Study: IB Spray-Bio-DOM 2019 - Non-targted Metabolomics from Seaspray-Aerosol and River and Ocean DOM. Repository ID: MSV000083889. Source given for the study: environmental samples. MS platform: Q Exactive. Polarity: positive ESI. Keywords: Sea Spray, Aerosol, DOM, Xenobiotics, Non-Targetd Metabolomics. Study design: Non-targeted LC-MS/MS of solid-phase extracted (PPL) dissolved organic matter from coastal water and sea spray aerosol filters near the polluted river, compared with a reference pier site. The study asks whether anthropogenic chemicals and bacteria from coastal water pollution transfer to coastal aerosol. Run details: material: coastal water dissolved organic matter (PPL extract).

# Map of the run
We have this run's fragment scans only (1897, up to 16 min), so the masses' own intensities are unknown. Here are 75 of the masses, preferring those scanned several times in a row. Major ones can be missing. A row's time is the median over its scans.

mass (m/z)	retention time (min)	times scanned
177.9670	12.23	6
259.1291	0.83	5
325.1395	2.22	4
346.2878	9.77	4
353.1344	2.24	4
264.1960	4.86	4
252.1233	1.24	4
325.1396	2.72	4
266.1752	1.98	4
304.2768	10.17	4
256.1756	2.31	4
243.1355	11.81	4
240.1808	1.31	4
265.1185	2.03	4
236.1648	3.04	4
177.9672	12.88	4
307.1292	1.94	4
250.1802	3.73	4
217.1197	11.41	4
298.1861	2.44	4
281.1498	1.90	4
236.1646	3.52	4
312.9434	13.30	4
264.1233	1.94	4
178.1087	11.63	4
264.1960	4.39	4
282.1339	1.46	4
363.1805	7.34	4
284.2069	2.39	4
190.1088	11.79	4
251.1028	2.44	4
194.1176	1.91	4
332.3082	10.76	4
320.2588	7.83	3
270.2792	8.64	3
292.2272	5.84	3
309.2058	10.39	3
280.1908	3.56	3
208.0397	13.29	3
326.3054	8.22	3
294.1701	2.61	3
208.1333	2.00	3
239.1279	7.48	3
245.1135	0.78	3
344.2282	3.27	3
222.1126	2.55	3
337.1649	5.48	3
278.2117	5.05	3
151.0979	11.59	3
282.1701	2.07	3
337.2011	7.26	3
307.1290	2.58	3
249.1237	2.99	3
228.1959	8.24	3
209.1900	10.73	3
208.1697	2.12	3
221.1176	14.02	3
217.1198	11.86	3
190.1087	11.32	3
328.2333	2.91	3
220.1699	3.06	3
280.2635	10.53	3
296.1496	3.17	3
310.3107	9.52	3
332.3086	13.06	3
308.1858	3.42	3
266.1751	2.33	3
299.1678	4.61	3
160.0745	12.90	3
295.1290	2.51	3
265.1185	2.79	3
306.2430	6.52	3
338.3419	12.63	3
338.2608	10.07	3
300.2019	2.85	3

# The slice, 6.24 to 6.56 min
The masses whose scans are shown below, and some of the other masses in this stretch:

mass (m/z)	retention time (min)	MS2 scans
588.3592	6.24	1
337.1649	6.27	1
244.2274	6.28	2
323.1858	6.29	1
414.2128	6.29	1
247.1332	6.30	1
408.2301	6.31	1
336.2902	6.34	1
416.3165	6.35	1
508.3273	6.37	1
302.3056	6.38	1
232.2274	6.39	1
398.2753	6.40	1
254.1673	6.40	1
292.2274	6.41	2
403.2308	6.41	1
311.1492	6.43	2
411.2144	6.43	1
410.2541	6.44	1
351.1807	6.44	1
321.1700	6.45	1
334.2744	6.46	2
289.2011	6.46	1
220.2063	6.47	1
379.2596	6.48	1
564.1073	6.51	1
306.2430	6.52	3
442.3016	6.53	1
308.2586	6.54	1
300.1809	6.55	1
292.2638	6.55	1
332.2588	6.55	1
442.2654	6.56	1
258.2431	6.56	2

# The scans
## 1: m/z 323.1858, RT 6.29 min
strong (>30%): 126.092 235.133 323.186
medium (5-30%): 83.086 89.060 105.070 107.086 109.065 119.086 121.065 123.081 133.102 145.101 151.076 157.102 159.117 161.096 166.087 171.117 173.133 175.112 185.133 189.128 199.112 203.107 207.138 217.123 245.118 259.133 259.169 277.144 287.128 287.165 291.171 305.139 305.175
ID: The ion is C18H27O5+.
Peak formulas, by exact mass: 83.086 C6H11+; 105.070 C8H9+; 107.086 C8H11+; 109.065 C7H9O+; 119.086 C9H11+; 121.065 C8H9O+; 123.081 C8H11O+; 133.102 C10H13+; 145.101 C11H13+; 151.076 C9H11O2+; 157.102 C12H13+; 159.117 C12H15+; 161.096 C11H13O+; 171.117 C13H15+; 173.133 C13H17+; 175.112 C12H15O+; 185.133 C14H17+; 189.128 C13H17O+; 203.107 C13H15O2+; 207.138 C13H19O2+; 217.123 C14H17O2+; 235.133 C14H19O3+ loss of C4H8O2; 245.118 C15H17O3+; 259.133 C16H19O3+; 259.169 C17H23O2+ loss of CH2O2 + H2O; 277.144 C16H21O4+ loss of C2H6O; 287.165 C18H23O3+ loss of 2 H2O; 305.175 C18H25O4+ loss of H2O; 323.186 C18H27O5+ (precursor)

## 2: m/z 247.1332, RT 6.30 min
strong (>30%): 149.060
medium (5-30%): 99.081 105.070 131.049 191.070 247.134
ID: The ion is C15H19O3+.
Peak formulas, by exact mass: 99.081 C6H11O+; 105.070 C8H9+; 131.049 C9H7O+; 149.060 C9H9O2+ loss of C6H10O; 191.070 C11H11O3+ loss of C4H8; 247.134 C15H19O3+ (precursor)

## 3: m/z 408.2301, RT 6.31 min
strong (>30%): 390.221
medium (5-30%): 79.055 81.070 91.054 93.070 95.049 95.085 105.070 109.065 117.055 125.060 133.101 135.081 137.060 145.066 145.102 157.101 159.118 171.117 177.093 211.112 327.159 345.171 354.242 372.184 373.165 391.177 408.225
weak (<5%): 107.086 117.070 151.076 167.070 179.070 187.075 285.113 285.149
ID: Ion C23H35ClNO3+, likely [M+H]+ of C23H34ClNO3; structure open.

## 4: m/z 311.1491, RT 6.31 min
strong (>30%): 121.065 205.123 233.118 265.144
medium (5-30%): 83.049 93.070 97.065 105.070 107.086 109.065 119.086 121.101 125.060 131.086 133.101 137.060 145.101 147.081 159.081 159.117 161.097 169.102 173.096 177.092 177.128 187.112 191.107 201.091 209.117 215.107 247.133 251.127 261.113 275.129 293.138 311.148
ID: Ion C16H23O6+, likely [M+H]+ of C16H22O6; structure open.
Peak formulas, by exact mass: 83.049 C5H7O+; 93.070 C7H9+; 97.065 C6H9O+; 105.070 C8H9+; 107.086 C8H11+; 109.065 C7H9O+; 119.086 C9H11+; 121.065 C8H9O+; 121.101 C9H13+; 125.060 C7H9O2+; 131.086 C10H11+; 133.101 C10H13+; 137.060 C8H9O2+; 145.101 C11H13+; 147.081 C10H11O+; 159.081 C11H11O+; 159.117 C12H15+; 161.097 C11H13O+; 169.102 C13H13+; 173.096 C12H13O+; 177.128 C12H17O+; 187.112 C13H15O+; 191.107 C12H15O2+; 201.091 C13H13O2+; 205.123 C13H17O2+; 209.117 C12H17O3+; 215.107 C14H15O2+; 233.118 C14H17O3+ loss of C2H6O3; 247.133 C15H19O3+ loss of CH2O2 + H2O; 251.127 C14H19O4+ loss of C2H4O2; 261.113 C15H17O4+; 265.144 C15H21O4+ loss of CH2O2; 275.129 C16H19O4+ loss of 2 H2O; 293.138 C16H21O5+ loss of H2O; 311.148 C16H23O6+ (precursor)

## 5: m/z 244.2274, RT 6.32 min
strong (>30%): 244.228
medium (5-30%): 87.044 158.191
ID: The ion is C14H30NO2+.
Peak formulas, by exact mass: 87.044 C4H7O2+; 158.191 C10H24N+ loss of C4H6O2; 244.228 C14H30NO2+ (precursor)

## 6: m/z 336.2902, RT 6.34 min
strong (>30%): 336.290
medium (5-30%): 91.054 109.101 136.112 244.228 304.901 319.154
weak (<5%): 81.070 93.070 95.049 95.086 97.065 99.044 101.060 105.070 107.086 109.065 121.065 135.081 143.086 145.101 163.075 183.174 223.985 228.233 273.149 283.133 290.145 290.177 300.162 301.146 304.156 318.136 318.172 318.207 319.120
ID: Ion formula probably C21H38NO2+.
Peak formulas, by exact mass: 81.070 C6H9+; 91.054 C7H7+; 93.070 C7H9+; 95.049 C6H7O+; 95.086 C7H11+; 97.065 C6H9O+; 99.044 C5H7O2+; 101.060 C5H9O2+; 105.070 C8H9+; 107.086 C8H11+; 109.065 C7H9O+; 109.101 C8H13+; 121.065 C8H9O+; 135.081 C9H11O+; 136.112 C9H14N+; 143.086 C11H11+; 145.101 C11H13+; 163.075 C10H11O2+; 183.174 C12H23O+; 228.233 C14H30NO+; 244.228 C14H30NO2+ loss of C7H8; 336.290 C21H38NO2+ (precursor)

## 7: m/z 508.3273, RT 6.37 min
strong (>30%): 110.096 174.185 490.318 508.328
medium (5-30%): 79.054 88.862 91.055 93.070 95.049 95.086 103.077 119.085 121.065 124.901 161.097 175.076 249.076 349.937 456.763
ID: Ion formula probably C28H46NO7+.
Peak formulas, by exact mass: 79.054 C6H7+; 91.055 C7H7+; 93.070 C7H9+; 95.049 C6H7O+; 95.086 C7H11+; 110.096 C7H12N+; 119.085 C9H11+; 121.065 C8H9O+; 161.097 C11H13O+; 174.185 C10H24NO+; 175.076 C11H11O2+; 249.076 C13H13O5+; 490.318 C28H44NO6+ loss of H2O; 508.328 C28H46NO7+ (precursor)

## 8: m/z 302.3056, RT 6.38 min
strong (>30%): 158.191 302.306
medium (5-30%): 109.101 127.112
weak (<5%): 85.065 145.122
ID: The ion is C18H40NO2+.
Peak formulas, by exact mass: 85.065 C5H9O+; 109.101 C8H13+; 127.112 C8H15O+; 145.122 C8H17O2+; 158.191 C10H24N+; 302.306 C18H40NO2+ (precursor)

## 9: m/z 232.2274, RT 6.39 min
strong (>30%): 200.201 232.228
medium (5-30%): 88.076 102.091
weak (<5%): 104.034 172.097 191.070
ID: The ion is C13H30NO2+.
Peak formulas, by exact mass: 88.076 C4H10NO+; 102.091 C5H12NO+; 200.201 C12H26NO+ loss of CH4O; 232.228 C13H30NO2+ (precursor)

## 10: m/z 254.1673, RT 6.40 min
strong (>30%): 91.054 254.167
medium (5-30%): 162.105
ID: Ion formula probably C15H25ClN+. Likely class: Benzene and substituted derivatives.
Peak formulas, by exact mass: 91.054 C7H7+; 162.105 C8H17ClN+ loss of C7H8; 254.167 C15H25ClN+ (precursor)

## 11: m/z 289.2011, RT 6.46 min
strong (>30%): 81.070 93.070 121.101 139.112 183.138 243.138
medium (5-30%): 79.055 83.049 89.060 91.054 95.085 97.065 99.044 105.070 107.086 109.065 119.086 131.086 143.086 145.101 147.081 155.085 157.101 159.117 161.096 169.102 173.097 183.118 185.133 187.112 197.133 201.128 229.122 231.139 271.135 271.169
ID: Ion formula probably C15H29O5+.
Peak formulas, by exact mass: 79.055 C6H7+; 81.070 C6H9+; 83.049 C5H7O+; 89.060 C4H9O2+; 91.054 C7H7+; 93.070 C7H9+; 95.085 C7H11+; 97.065 C6H9O+; 99.044 C5H7O2+; 105.070 C8H9+; 107.086 C8H11+; 109.065 C7H9O+; 119.086 C9H11+; 121.101 C9H13+; 131.086 C10H11+; 139.112 C9H15O+; 143.086 C11H11+; 145.101 C11H13+; 147.081 C10H11O+; 155.085 C12H11+; 157.101 C12H13+; 159.117 C12H15+; 173.097 C12H13O+; 183.138 C11H19O2+; 185.133 C14H17+; 187.112 C13H15O+; 201.128 C14H17O+
Possible structures for C15H28O5 [M+H]+ (probability): C=CCCCCCCC(=O)OCCOCCOCCO (in silico) 12%; something else 88%

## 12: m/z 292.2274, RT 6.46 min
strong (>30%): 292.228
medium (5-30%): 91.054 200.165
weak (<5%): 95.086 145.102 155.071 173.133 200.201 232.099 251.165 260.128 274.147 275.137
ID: Ion C18H30NO2+, likely [M]+ of C18H30NO2; structure open.
Peak formulas, by exact mass: 91.054 C7H7+; 95.086 C7H11+; 145.102 C11H13+; 173.133 C13H17+; 200.165 C11H22NO2+ loss of C7H8; 200.201 C12H26NO+ loss of C6H4O; 292.228 C18H30NO2+ (precursor)
Possible structures for C18H30NO2 [M]+ (probability): C[N+](C)(CCCCCCCCC(=O)O)Cc1ccccc1 (in silico) 16%; something else 84%

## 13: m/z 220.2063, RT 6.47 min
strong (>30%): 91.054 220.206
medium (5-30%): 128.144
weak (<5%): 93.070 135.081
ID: The ion is C15H26N+. Likely class: Benzene and substituted derivatives.
Peak formulas, by exact mass: 91.054 C7H7+; 93.070 C7H9+; 128.144 C8H18N+ loss of C7H8; 220.206 C15H26N+ (precursor)

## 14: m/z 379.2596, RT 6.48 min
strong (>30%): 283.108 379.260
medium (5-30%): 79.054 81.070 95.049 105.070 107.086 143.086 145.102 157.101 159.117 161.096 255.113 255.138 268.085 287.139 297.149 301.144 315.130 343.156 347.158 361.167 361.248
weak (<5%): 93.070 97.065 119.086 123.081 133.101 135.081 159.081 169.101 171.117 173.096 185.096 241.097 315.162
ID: Ion formula probably C21H35N2O4+. A better scan would help confirm this.
Peak formulas, by exact mass: 79.054 C6H7+; 81.070 C6H9+; 93.070 C7H9+; 95.049 C6H7O+; 97.065 C6H9O+; 105.070 C8H9+; 107.086 C8H11+; 119.086 C9H11+; 123.081 C8H11O+; 133.101 C10H13+; 135.081 C9H11O+; 143.086 C11H11+; 145.102 C11H13+; 157.101 C12H13+; 159.081 C11H11O+; 159.117 C12H15+; 161.096 C11H13O+; 169.101 C13H13+; 171.117 C13H15+; 173.096 C12H13O+; 185.096 C13H13O+; 361.248 C21H33N2O3+ loss of H2O; 379.260 C21H35N2O4+ (precursor)

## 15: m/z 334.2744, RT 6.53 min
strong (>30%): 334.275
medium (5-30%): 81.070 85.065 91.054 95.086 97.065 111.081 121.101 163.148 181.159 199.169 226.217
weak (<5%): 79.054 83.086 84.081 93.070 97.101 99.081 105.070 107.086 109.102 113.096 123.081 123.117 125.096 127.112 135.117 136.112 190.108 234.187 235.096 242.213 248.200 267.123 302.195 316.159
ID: The ion is C21H36NO2+. Likely class: Benzene and substituted derivatives.
Peak formulas, by exact mass: 79.054 C6H7+; 81.070 C6H9+; 83.086 C6H11+; 84.081 C5H10N+; 85.065 C5H9O+; 91.054 C7H7+; 93.070 C7H9+; 95.086 C7H11+; 97.065 C6H9O+; 97.101 C7H13+; 99.081 C6H11O+; 105.070 C8H9+; 107.086 C8H11+; 109.102 C8H13+; 111.081 C7H11O+; 113.096 C7H13O+; 121.101 C9H13+; 123.081 C8H11O+; 123.117 C9H15+; 125.096 C8H13O+; 127.112 C8H15O+; 135.117 C10H15+; 136.112 C9H14N+; 163.148 C12H19+; 181.159 C12H21O+; 199.169 C12H23O2+; 226.217 C14H28NO+; 248.200 C16H26NO+ loss of C5H10O; 334.275 C21H36NO2+ (precursor)

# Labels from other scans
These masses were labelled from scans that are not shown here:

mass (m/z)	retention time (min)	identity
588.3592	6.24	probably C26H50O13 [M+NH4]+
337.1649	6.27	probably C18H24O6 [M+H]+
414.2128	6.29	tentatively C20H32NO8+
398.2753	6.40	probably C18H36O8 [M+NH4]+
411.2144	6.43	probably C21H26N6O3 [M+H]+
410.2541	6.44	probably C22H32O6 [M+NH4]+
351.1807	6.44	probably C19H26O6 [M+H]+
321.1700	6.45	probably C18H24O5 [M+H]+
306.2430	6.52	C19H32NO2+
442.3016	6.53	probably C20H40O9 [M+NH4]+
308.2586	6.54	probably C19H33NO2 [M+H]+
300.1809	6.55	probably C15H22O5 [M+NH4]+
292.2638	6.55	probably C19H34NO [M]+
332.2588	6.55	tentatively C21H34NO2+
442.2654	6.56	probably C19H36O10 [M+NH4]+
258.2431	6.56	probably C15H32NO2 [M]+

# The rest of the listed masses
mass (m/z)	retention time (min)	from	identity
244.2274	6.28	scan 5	C14H30NO2+
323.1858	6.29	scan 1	C18H27O5+
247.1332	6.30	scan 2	C15H19O3+
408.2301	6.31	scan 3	probably C23H34ClNO3 [M+H]+
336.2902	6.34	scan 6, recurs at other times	tentatively C21H38NO2+ (perhaps background, or a peak's tail)
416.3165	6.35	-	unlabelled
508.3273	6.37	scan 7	tentatively C28H46NO7+
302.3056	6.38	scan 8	C18H40NO2+
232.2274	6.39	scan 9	C13H30NO2+
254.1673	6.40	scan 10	tentatively C15H25ClN+
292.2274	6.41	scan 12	probably C18H30NO2 [M]+
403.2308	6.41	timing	probably [M+Na]+ of the molecule that gives 398.2753 (C18H36O8)
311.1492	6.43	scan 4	probably C16H22O6 [M+H]+
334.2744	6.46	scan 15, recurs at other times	C21H36NO2+ (perhaps background, or a peak's tail)
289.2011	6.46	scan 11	tentatively C15H29O5+
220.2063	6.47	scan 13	C15H26N+
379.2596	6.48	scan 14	tentatively C21H35N2O4+
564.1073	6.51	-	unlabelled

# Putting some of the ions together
- At 6.40 min, 2 masses probably come from one molecule, C18H36O8: 398.2753 [M+NH4]+ and 403.2308 [M+Na]+.